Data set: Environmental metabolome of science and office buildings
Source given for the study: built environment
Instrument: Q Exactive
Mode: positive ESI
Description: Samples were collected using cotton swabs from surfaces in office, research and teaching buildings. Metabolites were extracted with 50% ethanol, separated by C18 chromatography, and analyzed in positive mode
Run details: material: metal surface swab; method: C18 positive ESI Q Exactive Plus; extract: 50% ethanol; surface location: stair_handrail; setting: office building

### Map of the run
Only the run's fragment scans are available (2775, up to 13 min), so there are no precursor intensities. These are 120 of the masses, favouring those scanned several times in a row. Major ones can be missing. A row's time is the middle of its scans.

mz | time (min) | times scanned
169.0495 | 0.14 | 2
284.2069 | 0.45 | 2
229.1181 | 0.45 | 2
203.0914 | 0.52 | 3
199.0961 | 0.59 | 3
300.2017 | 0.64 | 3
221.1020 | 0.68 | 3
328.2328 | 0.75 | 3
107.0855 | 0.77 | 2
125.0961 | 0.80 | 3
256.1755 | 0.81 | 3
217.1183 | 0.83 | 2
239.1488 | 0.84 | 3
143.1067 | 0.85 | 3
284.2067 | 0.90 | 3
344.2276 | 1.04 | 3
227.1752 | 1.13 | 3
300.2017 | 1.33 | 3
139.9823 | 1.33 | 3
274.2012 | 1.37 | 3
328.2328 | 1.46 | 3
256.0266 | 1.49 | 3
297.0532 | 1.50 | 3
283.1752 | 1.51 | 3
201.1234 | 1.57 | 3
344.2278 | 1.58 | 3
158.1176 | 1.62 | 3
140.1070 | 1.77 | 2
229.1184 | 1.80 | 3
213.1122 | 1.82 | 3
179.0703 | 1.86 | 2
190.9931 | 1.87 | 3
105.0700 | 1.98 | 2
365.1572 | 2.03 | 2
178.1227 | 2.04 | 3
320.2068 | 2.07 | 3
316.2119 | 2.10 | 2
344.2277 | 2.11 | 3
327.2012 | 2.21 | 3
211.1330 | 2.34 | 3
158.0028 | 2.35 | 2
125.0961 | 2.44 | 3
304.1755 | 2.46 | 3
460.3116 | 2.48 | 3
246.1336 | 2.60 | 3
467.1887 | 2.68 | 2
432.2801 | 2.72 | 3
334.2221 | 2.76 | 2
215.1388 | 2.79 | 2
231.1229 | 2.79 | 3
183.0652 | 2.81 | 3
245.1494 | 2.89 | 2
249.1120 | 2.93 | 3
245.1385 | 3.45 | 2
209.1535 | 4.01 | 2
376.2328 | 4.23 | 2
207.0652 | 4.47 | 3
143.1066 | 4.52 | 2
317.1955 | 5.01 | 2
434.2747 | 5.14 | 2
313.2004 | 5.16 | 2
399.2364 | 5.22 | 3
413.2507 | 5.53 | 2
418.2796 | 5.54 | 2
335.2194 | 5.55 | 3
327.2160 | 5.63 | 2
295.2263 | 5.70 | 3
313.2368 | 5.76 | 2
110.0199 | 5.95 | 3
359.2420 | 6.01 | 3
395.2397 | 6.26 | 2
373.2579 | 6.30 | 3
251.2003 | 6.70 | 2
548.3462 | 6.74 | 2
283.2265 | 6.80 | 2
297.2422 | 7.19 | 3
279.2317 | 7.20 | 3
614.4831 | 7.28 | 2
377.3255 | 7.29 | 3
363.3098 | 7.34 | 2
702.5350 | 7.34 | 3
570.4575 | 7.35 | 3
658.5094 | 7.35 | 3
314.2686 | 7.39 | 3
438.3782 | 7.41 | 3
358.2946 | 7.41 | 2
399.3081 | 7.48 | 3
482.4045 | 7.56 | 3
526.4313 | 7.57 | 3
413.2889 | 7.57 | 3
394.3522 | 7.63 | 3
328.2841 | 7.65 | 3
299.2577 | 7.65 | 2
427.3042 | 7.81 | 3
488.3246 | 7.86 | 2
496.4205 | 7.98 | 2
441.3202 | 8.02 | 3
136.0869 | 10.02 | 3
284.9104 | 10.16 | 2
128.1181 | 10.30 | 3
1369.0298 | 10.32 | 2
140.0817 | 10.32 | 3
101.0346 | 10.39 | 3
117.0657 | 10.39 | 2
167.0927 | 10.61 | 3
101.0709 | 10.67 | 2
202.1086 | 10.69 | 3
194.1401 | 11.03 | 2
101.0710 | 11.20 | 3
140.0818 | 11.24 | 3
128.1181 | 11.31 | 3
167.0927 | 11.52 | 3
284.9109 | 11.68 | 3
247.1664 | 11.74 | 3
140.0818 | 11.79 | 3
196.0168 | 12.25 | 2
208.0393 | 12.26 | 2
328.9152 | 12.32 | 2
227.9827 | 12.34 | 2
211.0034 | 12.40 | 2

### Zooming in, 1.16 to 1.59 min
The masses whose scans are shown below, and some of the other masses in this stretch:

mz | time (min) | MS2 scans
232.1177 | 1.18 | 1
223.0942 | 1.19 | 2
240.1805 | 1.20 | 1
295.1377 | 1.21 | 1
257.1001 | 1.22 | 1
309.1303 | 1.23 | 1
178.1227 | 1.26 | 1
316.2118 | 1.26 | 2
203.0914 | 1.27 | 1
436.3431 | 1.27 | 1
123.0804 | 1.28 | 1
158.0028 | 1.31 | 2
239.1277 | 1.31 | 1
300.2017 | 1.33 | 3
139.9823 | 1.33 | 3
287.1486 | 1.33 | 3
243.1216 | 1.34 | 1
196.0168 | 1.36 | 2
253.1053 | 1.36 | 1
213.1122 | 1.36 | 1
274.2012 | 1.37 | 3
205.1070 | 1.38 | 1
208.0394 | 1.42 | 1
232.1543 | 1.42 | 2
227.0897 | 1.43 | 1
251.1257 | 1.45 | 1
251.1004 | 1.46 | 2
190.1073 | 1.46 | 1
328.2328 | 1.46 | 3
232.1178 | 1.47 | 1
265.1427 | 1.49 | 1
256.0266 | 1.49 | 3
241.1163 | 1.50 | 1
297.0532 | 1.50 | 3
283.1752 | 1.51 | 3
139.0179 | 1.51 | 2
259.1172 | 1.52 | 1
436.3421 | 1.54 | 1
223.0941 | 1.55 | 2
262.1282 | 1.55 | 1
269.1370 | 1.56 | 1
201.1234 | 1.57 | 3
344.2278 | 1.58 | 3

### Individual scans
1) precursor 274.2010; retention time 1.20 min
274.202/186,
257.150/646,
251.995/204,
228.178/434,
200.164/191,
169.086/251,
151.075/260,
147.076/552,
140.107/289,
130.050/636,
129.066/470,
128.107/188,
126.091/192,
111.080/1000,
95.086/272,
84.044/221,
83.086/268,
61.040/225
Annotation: Tentative composition C14H28NO4+. A better scan would help confirm this.
Peak formulas, by exact mass:
  m/z 274.202 C14H28NO4+ precursor
  m/z 200.164 C11H22NO2+
  m/z 140.107 C8H14NO+
  m/z 130.050 C5H8NO3+
  m/z 128.107 C7H14NO+
  m/z 126.091 C7H12NO+
  m/z 111.080 C7H11O+
  m/z 95.086 C7H11+
  m/z 84.044 C4H6NO+
  m/z 83.086 C6H11+

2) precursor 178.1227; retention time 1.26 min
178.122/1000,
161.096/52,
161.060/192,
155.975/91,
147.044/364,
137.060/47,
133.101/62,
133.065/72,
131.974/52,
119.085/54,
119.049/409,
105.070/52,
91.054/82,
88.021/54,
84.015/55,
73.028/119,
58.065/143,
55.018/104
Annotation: Composition C11H16NO+; not identified further.
Peak formulas, by exact mass:
  m/z 178.122 C11H16NO+ precursor
  m/z 161.096 C11H13O+
  m/z 133.101 C10H13+
  m/z 133.065 C9H9O+
  m/z 119.085 C9H11+
  m/z 119.049 C8H7O+
  m/z 105.070 C8H9+
  m/z 91.054 C7H7+
  m/z 58.065 C3H8N+
  m/z 55.018 C3H3O+
Candidates for C11H16NO [M]+, with the chance of each:
  trimethyl(phenacyl)azanium, C[N+](C)(C)CC(=O)c1ccccc1, p=0.33
  other, p=0.67

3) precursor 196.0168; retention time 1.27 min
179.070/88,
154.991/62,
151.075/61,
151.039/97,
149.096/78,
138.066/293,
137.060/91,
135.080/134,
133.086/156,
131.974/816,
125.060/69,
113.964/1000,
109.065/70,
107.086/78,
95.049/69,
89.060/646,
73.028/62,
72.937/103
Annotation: Likely iron adduct ion: FeC6H10N3O+.

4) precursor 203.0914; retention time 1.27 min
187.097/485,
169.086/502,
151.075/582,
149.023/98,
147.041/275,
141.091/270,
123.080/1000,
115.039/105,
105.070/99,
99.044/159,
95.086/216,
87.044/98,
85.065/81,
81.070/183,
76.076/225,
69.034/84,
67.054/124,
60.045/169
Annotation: Composition C9H15O5+; not identified further. A better scan would help confirm this.

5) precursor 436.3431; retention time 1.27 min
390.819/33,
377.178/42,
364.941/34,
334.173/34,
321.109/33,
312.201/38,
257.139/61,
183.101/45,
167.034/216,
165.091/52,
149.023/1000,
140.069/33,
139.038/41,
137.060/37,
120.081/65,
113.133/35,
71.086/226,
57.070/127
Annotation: Likely formula C26H42O4 ([M+NH4]+, ion C26H46NO4+). Class: Benzene and substituted derivatives.
Peak formulas, by exact mass:
  m/z 183.101 C10H15O3+
  m/z 167.034 C8H7O4+
  m/z 165.091 C10H13O2+
  m/z 149.023 C8H5O3+
  m/z 139.038 C7H7O3+
  m/z 71.086 C5H11+
  m/z 57.070 C4H9+
Candidates for C26H42O4 [M+NH4]+, with the chance of each:
  Dinonyl phthalate, CCCCCCCCCOC(=O)c1ccccc1C(=O)OCCCCCCCCC, p=0.11
  Octyl decyl phthalate, CCCCCCCCCCOC(=O)c1ccccc1C(=O)OCCCCCCCC, p=0.05
  1-O-heptyl 2-O-undecyl benzene-1,2-dicarboxylate, CCCCCCCCCCCOC(=O)c1ccccc1C(=O)OCCCCCCC, p=0.04
  bis(2-ethylheptyl) benzene-1,2-dicarboxylate, CCCCCC(CC)COC(=O)c1ccccc1C(=O)OCC(CC)CCCCC, p=0.03
  other, p=0.77

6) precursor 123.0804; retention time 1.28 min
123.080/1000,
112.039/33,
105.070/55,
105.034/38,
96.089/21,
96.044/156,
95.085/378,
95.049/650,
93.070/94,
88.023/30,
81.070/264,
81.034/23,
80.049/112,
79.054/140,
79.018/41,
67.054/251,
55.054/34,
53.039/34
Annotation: Likely formula C8H10O ([M+H]+, ion C8H11O+).
Peak formulas, by exact mass:
  m/z 123.080 C8H11O+ precursor
  m/z 105.070 C8H9+
  m/z 95.085 C7H11+
  m/z 95.049 C6H7O+
  m/z 93.070 C7H9+
  m/z 81.070 C6H9+
  m/z 79.054 C6H7+
  m/z 79.018 C5H3O+
  m/z 67.054 C5H7+
  m/z 55.054 C4H7+
  m/z 53.039 C4H5+

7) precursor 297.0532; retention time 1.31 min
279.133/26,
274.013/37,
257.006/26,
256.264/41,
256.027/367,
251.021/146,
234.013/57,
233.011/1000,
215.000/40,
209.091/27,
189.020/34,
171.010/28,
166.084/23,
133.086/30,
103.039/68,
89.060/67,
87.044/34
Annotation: Small ions: 103.039 C4H7O3+, 89.060 C4H9O2+.

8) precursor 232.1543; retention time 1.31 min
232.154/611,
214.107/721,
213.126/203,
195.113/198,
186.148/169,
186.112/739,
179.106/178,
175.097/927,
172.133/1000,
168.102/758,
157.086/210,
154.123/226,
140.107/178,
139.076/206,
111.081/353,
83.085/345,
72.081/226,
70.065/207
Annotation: Composition C11H22NO4+; not identified further.
Peak formulas, by exact mass:
  m/z 232.154 C11H22NO4+ precursor
  m/z 186.148 C10H20NO2+
  m/z 186.112 C9H16NO3+
  m/z 179.106 C11H15O2+
  m/z 175.097 C8H15O4+
  m/z 172.133 C9H18NO2+
  m/z 168.102 C9H14NO2+
  m/z 157.086 C8H13O3+
  m/z 154.123 C9H16NO+
  m/z 140.107 C8H14NO+
  m/z 139.076 C8H11O2+
  m/z 111.081 C7H11O+
  m/z 83.085 C6H11+
  m/z 72.081 C4H10N+
  m/z 70.065 C4H8N+

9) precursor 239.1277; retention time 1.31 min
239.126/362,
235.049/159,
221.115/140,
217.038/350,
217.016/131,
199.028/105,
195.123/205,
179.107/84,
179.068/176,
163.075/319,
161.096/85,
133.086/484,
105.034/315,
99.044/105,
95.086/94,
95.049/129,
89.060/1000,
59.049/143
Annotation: Likely formula C13H18O4 ([M+H]+, ion C13H19O4+).
Peak formulas, by exact mass:
  m/z 239.126 C13H19O4+ precursor
  m/z 179.107 C11H15O2+
  m/z 163.075 C10H11O2+
  m/z 161.096 C11H13O+
  m/z 133.086 C6H13O3+
  m/z 105.034 C7H5O+
  m/z 99.044 C5H7O2+
  m/z 95.086 C7H11+
  m/z 95.049 C6H7O+
  m/z 89.060 C4H9O2+
  m/z 59.049 C3H7O+

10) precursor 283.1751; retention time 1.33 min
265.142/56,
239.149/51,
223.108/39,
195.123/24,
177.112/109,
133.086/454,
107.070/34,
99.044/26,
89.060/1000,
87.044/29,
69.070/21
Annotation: Neutral formula C12H26O7 ([M+H]+); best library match Hexaethylene glycol, SMILES C(CO)OCCOCCOCCOCCOCCO. Belongs to Organic oxygen compounds > Organooxygen compounds.
Peak formulas, by exact mass:
  m/z 239.149 C10H23O6+
  m/z 195.123 C8H19O5+ (*OCCOCCOCCOCCO)
  m/z 177.112 C8H17O4+ (*CCOCCOCCOCCO)
  m/z 133.086 C6H13O3+ (*CCOCCOCCO)
  m/z 89.060 C4H9O2+ (*CCOCCO)
  m/z 87.044 C4H7O2+

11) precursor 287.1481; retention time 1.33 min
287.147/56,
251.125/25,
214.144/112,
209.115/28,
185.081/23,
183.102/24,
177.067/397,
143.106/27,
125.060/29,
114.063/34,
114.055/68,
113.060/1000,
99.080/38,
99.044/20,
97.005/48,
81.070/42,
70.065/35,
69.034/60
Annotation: Tentative composition C14H23O6+. A better scan would help confirm this.
Peak formulas, by exact mass:
  m/z 287.147 C14H23O6+ precursor
  m/z 113.060 C6H9O2+
  m/z 81.070 C6H9+
  m/z 69.034 C4H5O+
Candidates for C14H22O6 [M+H]+, with the chance of each:
  C=C(C)C(=O)OCCOCCOCCOC(=O)C(=C)C, p=0.33
  other, p=0.67

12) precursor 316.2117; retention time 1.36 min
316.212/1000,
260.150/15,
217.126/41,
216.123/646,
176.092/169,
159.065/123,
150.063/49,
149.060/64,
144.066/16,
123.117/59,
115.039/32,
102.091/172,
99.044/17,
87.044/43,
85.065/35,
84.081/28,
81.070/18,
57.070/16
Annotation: Tentatively COC(=O)CCC(=O)OCCN1C(C)(C)CC(O)CC1(C)C (C16H29NO5, [M+H]+).
Peak formulas, by exact mass:
  m/z 316.212 C16H30NO5+ precursor
  m/z 216.123 C10H18NO4+
  m/z 176.092 C7H14NO4+
  m/z 159.065 C7H11O4+
  m/z 149.060 C9H9O2+
  m/z 123.117 C9H15+
  m/z 115.039 C5H7O3+
  m/z 102.091 C5H12NO+
  m/z 87.044 C4H7O2+
  m/z 85.065 C5H9O+
  m/z 84.081 C5H10N+
Candidates for C16H29NO5 [M+H]+, with the chance of each:
  COC(=O)CCC(=O)OCCN1C(C)(C)CC(O)CC1(C)C, p=0.64
  C=C(CC(=O)OC)OOCCN1C(C)(C)CC(O)CC1(C)C, p=0.06
  COC(=O)CCC(=O)OCCN1C(C)(C)CCC(O)C1(C)C, p=0.03
  other, p=0.27

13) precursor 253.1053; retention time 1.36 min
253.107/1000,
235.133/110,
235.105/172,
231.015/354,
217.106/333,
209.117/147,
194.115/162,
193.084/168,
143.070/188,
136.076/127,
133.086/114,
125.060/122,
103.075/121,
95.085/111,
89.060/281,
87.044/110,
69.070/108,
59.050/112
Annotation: Tentative composition C13H17O5+.
Peak formulas, by exact mass:
  m/z 253.107 C13H17O5+ precursor
  m/z 209.117 C12H17O3+
  m/z 143.070 C7H11O3+
  m/z 133.086 C6H13O3+
  m/z 125.060 C7H9O2+
  m/z 103.075 C5H11O2+
  m/z 95.085 C7H11+
  m/z 89.060 C4H9O2+
  m/z 87.044 C4H7O2+
  m/z 69.070 C5H9+
  m/z 59.050 C3H7O+

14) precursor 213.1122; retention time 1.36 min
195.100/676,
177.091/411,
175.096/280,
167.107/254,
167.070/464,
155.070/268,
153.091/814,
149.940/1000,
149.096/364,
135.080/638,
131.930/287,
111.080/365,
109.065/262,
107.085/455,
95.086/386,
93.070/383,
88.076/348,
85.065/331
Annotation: Likely formula C11H16O4 ([M+H]+, ion C11H17O4+).
Peak formulas, by exact mass:
  m/z 177.091 C11H13O2+
  m/z 175.096 C8H15O4+
  m/z 167.107 C10H15O2+
  m/z 167.070 C9H11O3+
  m/z 155.070 C8H11O3+
  m/z 153.091 C9H13O2+
  m/z 149.096 C10H13O+
  m/z 135.080 C9H11O+
  m/z 111.080 C7H11O+
  m/z 109.065 C7H9O+
  m/z 107.085 C8H11+
  m/z 95.086 C7H11+
  m/z 93.070 C7H9+
  m/z 85.065 C5H9O+

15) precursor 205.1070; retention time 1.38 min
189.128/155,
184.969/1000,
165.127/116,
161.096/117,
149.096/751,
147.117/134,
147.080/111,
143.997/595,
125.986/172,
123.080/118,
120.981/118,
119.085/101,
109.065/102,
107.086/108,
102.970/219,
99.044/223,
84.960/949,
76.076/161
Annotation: Composition C9H17O5+; not identified further. A better scan would help confirm this. Much of the strong signal is not assigned to this ion.

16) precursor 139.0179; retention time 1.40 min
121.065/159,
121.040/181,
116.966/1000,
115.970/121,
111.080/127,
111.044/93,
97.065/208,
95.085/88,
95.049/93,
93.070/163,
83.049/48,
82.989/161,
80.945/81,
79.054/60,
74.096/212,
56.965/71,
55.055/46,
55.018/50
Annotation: No annotation.

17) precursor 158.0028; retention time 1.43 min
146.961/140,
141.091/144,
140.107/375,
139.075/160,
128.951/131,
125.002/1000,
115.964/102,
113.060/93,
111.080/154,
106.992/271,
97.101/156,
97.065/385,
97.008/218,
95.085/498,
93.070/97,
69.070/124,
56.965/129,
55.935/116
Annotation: Not annotated.

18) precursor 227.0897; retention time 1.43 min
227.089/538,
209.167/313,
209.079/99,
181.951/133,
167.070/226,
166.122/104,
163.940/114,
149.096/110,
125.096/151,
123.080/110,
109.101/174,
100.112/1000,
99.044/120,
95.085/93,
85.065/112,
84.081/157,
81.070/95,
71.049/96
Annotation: Small ions: 149.096 C10H13O+, 125.096 C8H13O+, 123.080 C8H11O+, 109.101 C8H13+, 99.044 C5H7O2+, 95.085 C7H11+, 85.065 C5H9O+, 84.081 C5H10N+, 81.070 C6H9+, 71.049 C4H7O+. Possible markers: 84.081 (lysine or pipecolate immonium).

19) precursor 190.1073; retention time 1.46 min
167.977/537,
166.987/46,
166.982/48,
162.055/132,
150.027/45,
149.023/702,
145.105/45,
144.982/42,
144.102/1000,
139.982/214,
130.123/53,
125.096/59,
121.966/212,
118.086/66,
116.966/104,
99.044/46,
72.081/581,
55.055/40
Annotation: Composition C8H16NO4+; not identified further. Much of the strong signal is not assigned to this ion.

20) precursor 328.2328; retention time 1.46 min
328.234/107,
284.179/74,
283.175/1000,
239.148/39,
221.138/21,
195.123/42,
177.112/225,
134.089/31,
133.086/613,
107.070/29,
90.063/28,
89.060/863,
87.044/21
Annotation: Tentatively CCOCCOCCOCCOCCOCCOCCO (C14H30O7, [M+NH4]+). Class: Organooxygen compounds.
Peak formulas, by exact mass:
  m/z 328.234 C14H34NO7+ precursor
  m/z 283.175 C12H27O7+
  m/z 195.123 C8H19O5+
  m/z 177.112 C8H17O4+
  m/z 133.086 C6H13O3+
  m/z 89.060 C4H9O2+
Candidates for C14H30O7 [M+NH4]+, with the chance of each:
  CCOCCOCCOCCOCCOCCOCCO, p=0.63
  other, p=0.37

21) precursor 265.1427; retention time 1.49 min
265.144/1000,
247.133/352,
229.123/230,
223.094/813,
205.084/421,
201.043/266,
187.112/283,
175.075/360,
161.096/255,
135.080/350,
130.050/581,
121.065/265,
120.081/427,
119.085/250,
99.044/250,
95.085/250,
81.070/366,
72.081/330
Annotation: Neutral losses: H2O to 247.133, C6H10O4 to 119.085. Small ions: 135.080 C9H11O+, 121.065 C8H9O+, 120.081 C8H10N+, 119.085 C9H11+, 99.044 C5H7O2+, 95.085 C7H11+, 81.070 C6H9+, 72.081 C4H10N+. Possible markers: 120.081 (phenylalanine immonium).

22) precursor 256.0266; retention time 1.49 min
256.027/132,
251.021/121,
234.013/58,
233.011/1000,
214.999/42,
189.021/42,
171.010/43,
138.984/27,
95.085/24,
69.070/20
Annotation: Likely iron adduct ion: FeC9H14NO4+.

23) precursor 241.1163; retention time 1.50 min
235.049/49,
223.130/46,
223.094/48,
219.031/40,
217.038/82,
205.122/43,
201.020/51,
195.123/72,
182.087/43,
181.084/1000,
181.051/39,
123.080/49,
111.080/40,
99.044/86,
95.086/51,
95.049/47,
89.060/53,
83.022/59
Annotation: Small ions: 99.044 C5H7O2+, 89.060 C4H9O2+.

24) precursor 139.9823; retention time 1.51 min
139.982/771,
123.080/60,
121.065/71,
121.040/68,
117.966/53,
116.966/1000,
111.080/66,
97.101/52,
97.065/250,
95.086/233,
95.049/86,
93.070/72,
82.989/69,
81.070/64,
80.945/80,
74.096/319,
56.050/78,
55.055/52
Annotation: Unknown.

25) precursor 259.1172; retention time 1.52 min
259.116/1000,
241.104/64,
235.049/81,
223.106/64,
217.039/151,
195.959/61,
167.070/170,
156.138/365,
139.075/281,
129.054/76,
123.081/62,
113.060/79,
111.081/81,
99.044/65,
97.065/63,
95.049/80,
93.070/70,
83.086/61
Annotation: Neutral losses: C6H10O4 to 113.060, C6H10O5 to 97.065, C6H8O6 to 83.086. Small ions: 167.070 C9H11O3+, 129.054 C6H9O3+, 123.081 C8H11O+, 113.060 C6H9O2+, 111.081 C7H11O+, 99.044 C5H7O2+, 97.065 C6H9O+, 95.049 C6H7O+, 93.070 C7H9+, 83.086 C6H11+.

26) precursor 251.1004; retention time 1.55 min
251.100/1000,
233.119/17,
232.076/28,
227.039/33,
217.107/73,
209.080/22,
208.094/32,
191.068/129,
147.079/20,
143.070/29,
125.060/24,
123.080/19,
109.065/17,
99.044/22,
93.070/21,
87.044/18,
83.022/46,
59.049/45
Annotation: Tentative composition C10H16N2NaO4+.
Peak formulas, by exact mass:
  m/z 251.100 C10H16N2NaO4+ precursor
  m/z 208.094 C9H15NNaO3+
  m/z 191.068 C9H12NaO3+
  m/z 147.079 C8H12NaO+
  m/z 143.070 C7H11O3+
  m/z 125.060 C7H9O2+
  m/z 123.080 C8H11O+
  m/z 109.065 C7H9O+
  m/z 99.044 C5H7O2+
  m/z 93.070 C7H9+
  m/z 87.044 C4H7O2+
  m/z 59.049 C3H7O+

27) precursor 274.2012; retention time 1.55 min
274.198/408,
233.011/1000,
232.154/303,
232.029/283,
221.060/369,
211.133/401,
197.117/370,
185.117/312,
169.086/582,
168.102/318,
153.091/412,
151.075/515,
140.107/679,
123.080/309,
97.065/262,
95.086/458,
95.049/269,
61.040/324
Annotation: Tentative composition C14H28NO4+. A better scan would help confirm this.
Peak formulas, by exact mass:
  m/z 274.198 C14H28NO4+ precursor
  m/z 232.154 C11H22NO4+
  m/z 211.133 C12H19O3+
  m/z 197.117 C11H17O3+
  m/z 185.117 C10H17O3+
  m/z 140.107 C8H14NO+
  m/z 123.080 C8H11O+
  m/z 97.065 C6H9O+
  m/z 95.086 C7H11+
  m/z 95.049 C6H7O+

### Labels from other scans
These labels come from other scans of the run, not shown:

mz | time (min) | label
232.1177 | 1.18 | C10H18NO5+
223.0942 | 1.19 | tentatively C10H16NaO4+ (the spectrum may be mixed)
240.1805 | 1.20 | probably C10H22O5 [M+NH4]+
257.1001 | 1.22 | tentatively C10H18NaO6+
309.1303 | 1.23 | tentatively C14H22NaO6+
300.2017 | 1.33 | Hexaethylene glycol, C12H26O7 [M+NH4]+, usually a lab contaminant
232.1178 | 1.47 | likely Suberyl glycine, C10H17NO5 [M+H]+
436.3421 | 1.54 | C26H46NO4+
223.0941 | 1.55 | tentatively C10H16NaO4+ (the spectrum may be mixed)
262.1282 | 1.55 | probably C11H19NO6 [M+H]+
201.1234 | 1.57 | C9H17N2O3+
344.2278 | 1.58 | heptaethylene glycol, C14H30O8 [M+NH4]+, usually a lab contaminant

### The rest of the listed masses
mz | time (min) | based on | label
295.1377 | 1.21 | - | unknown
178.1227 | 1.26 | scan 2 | C11H16NO+
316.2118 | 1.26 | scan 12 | tentatively COC(=O)CCC(=O)OCCN1C(C)(C)CC(O)CC1(C)C, C16H29NO5 [M+H]+, usually a lab contaminant
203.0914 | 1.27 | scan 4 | probably C9H15O5+
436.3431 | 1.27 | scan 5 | probably C26H42O4 [M+NH4]+
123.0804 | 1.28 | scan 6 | probably C8H10O [M+H]+
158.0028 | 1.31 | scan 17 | unknown
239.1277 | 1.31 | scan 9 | probably C13H18O4 [M+H]+
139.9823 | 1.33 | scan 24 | unknown
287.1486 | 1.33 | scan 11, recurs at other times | tentatively C14H23O6+ (perhaps background, or a peak's tail)
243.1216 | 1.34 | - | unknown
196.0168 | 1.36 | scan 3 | probably an iron adduct ion
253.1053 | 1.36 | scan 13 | tentatively C13H17O5+
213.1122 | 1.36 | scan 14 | probably C11H16O4 [M+H]+
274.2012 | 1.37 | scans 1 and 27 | tentatively C14H28NO4+
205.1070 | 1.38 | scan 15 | probably C9H17O5+ (the spectrum may be mixed)
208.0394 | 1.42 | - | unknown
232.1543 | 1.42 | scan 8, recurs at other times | C11H22NO4+ (perhaps background, or a peak's tail)
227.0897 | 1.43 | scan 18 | unknown
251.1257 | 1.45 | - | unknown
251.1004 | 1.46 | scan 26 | tentatively C10H16N2NaO4+
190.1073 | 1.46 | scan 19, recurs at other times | probably C8H16NO4+ (the spectrum may be mixed) (perhaps background, or a peak's tail)
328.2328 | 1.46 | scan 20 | tentatively CCOCCOCCOCCOCCOCCOCCO, C14H30O7 [M+NH4]+, usually a lab contaminant
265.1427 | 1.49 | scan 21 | unknown
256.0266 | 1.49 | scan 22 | probably an iron adduct ion
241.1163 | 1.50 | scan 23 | unknown
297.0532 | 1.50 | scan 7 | unknown
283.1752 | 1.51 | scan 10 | putatively Hexaethylene glycol, C12H26O7 [M+H]+, usually a lab contaminant
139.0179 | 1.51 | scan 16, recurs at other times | unknown (perhaps background, or a peak's tail)
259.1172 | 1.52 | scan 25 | unknown
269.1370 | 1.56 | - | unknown